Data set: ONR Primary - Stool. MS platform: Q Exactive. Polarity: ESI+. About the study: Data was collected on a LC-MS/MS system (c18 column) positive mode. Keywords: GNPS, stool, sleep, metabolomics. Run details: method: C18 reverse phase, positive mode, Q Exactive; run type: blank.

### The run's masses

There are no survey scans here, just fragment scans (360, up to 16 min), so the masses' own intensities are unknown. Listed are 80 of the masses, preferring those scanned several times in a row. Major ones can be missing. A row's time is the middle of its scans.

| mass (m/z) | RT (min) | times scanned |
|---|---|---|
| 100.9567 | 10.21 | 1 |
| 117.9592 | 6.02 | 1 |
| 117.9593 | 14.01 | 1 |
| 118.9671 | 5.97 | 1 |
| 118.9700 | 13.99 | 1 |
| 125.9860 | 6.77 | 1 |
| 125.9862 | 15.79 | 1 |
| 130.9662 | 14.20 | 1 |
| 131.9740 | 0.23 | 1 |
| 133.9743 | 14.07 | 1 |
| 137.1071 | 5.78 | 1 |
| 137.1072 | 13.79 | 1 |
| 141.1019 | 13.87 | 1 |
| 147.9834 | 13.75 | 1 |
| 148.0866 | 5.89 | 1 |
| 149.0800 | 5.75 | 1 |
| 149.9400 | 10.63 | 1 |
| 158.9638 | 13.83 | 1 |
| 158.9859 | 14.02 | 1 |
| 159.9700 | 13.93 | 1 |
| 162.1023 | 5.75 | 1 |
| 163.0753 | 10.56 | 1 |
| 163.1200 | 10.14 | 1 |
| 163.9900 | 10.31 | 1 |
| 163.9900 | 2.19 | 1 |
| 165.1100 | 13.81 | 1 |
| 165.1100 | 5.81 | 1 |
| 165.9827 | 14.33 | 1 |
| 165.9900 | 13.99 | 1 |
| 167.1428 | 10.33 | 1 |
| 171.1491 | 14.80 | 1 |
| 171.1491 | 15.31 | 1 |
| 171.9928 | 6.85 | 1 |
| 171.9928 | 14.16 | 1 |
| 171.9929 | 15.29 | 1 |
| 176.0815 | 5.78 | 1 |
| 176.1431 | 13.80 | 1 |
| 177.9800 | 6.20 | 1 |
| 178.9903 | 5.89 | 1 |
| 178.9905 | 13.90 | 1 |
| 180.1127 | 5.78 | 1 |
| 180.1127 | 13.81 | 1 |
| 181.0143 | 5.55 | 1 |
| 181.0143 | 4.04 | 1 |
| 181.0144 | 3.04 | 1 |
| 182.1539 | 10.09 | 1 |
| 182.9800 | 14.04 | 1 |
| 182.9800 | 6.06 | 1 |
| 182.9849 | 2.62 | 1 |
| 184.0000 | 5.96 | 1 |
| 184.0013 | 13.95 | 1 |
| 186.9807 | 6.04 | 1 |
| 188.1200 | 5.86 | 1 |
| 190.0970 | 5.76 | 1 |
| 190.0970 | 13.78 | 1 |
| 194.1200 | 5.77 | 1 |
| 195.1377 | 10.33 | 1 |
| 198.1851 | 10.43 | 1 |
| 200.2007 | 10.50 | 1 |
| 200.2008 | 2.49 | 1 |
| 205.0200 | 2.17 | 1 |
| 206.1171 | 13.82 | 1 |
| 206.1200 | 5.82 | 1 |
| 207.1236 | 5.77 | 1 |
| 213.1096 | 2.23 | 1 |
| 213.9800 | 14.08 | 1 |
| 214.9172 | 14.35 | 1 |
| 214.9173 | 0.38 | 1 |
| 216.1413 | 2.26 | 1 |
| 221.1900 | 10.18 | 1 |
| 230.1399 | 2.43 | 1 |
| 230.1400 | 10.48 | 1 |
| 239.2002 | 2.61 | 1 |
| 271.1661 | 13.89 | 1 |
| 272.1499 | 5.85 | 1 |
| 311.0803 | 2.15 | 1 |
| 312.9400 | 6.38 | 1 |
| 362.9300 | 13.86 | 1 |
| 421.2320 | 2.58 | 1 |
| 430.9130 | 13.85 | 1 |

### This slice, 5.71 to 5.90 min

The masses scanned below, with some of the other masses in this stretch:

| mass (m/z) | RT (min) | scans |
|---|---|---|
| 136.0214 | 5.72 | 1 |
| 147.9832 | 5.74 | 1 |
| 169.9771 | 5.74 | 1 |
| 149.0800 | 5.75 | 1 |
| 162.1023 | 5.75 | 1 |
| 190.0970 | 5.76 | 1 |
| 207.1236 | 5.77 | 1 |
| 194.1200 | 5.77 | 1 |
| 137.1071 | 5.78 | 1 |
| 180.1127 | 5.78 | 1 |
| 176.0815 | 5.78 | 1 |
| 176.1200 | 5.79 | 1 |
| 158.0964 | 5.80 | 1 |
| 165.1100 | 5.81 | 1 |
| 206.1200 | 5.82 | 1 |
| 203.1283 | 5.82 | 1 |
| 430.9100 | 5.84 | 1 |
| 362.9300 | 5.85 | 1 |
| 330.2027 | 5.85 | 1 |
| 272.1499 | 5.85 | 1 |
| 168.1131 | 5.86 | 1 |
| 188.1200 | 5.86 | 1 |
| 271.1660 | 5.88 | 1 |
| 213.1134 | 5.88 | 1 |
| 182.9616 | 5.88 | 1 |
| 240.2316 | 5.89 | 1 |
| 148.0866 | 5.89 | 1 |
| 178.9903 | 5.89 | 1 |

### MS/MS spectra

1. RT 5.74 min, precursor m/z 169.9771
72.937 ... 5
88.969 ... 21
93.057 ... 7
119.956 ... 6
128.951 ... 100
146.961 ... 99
Likely inorganic or metal-containing ion.

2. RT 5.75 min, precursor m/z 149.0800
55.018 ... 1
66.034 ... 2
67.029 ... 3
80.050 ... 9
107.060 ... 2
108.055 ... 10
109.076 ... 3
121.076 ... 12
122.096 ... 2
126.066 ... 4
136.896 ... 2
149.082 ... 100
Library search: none. No formula scored well.

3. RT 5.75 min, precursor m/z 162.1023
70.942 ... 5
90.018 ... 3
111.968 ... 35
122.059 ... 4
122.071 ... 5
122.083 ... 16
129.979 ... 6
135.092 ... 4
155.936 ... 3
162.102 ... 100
Tentative composition C9H12N3+.

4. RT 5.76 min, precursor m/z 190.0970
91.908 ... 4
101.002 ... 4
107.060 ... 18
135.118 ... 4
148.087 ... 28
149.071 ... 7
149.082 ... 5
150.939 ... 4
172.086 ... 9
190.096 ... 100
Likely formula C10H11N3O ([M+H]+, ion C10H12N3O+).

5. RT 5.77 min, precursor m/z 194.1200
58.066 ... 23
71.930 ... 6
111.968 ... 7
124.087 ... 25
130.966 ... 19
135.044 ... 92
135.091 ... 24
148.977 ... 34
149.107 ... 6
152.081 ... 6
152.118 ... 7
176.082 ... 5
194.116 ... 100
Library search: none. No formula scored well.

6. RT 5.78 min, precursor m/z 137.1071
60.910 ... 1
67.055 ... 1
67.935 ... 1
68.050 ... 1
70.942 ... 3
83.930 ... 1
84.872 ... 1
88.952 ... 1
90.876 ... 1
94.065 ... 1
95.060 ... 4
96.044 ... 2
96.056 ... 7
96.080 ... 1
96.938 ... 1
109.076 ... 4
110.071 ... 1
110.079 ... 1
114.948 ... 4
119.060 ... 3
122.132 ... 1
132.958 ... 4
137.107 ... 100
Likely formula C8H12N2 ([M+H]+, ion C8H13N2+).

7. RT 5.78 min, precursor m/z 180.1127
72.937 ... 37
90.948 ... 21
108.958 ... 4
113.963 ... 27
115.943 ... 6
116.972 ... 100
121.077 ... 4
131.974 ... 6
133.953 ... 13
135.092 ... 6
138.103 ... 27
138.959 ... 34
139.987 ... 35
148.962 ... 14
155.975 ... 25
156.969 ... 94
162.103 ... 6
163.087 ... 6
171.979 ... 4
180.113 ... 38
Tentative composition C9H14N3O+. Another ion of the same compound would help confirm this. Much of the strong signal is not assigned to this ion.

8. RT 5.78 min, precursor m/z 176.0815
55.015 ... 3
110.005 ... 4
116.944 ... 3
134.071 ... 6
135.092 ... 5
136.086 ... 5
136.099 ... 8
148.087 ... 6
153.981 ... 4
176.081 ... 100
Ion formula C9H10N3O+; adduct and structure open.

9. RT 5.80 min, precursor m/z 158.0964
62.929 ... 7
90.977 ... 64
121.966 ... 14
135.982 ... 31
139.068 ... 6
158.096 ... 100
Likely inorganic or metal-containing ion. This scan alone may not settle the call.

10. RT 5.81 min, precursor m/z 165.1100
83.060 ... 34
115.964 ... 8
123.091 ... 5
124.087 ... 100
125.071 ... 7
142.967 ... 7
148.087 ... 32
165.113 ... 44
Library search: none. No formula scored well.

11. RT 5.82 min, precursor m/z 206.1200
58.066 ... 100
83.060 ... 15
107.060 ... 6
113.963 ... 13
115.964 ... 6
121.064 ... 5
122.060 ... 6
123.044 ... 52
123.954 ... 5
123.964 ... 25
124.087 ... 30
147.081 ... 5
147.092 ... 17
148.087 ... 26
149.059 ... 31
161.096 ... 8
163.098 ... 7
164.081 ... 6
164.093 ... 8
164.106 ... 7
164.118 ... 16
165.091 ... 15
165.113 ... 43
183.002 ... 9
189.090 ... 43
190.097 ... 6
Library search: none. No formula scored well.

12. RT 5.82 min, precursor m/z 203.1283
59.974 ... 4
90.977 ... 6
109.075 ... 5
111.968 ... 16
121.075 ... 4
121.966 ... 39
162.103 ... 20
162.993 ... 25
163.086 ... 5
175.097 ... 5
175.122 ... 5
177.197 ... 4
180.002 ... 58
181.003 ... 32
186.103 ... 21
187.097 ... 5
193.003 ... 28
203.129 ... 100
Ion formula C11H15N4+; adduct and structure open. This scan alone may not settle the call.

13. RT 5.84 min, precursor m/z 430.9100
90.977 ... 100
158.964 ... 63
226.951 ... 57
Likely salt cluster ion.

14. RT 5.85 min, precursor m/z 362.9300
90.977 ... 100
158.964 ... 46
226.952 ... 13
Likely salt cluster ion.

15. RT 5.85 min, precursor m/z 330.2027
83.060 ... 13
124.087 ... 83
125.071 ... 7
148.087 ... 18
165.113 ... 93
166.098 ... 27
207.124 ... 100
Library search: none. No formula scored well.

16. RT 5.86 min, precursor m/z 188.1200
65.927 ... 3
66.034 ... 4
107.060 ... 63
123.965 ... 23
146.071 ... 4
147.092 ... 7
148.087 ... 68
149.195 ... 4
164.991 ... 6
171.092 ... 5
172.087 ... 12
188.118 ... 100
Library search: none. No formula scored well.

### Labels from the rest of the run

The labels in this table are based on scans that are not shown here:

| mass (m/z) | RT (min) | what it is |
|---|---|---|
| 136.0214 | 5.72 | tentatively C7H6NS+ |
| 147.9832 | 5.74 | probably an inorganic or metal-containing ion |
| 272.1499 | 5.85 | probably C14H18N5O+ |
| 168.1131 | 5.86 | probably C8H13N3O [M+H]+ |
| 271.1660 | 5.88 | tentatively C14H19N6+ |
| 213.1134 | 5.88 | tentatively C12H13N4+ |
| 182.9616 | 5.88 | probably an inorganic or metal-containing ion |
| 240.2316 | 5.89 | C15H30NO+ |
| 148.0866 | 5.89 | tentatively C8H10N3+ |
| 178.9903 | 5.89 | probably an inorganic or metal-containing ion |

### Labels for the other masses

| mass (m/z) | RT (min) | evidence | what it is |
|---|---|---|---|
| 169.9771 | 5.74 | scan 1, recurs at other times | probably an inorganic or metal-containing ion (perhaps background, or a peak's tail) |
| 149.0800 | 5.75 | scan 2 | unlabelled |
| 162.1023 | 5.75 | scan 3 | tentatively C9H12N3+ |
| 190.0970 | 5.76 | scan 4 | probably C10H11N3O [M+H]+ |
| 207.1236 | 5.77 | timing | probably [M+NH4]+ of the molecule that gives 190.0970 (C10H11N3O) |
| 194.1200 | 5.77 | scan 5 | unlabelled |
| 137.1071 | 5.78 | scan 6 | probably C8H12N2 [M+H]+ |
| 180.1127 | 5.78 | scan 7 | tentatively C9H14N3O+ (the spectrum may be mixed) |
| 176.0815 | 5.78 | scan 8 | probably C9H10N3O+ |
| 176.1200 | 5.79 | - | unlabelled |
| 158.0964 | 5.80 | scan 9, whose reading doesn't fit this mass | unlabelled |
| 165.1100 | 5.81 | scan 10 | unlabelled |
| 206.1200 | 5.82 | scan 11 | unlabelled |
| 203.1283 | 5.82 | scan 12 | probably C11H15N4+ |
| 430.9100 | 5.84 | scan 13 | probably a salt cluster ion |
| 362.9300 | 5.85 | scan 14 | probably a salt cluster ion |
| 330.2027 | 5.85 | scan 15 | unlabelled |
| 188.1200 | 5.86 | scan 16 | unlabelled |

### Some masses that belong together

- At 5.76 min, 2 masses probably come from one molecule, C10H11N3O: 190.0970 [M+H]+ and 207.1236 [M+NH4]+.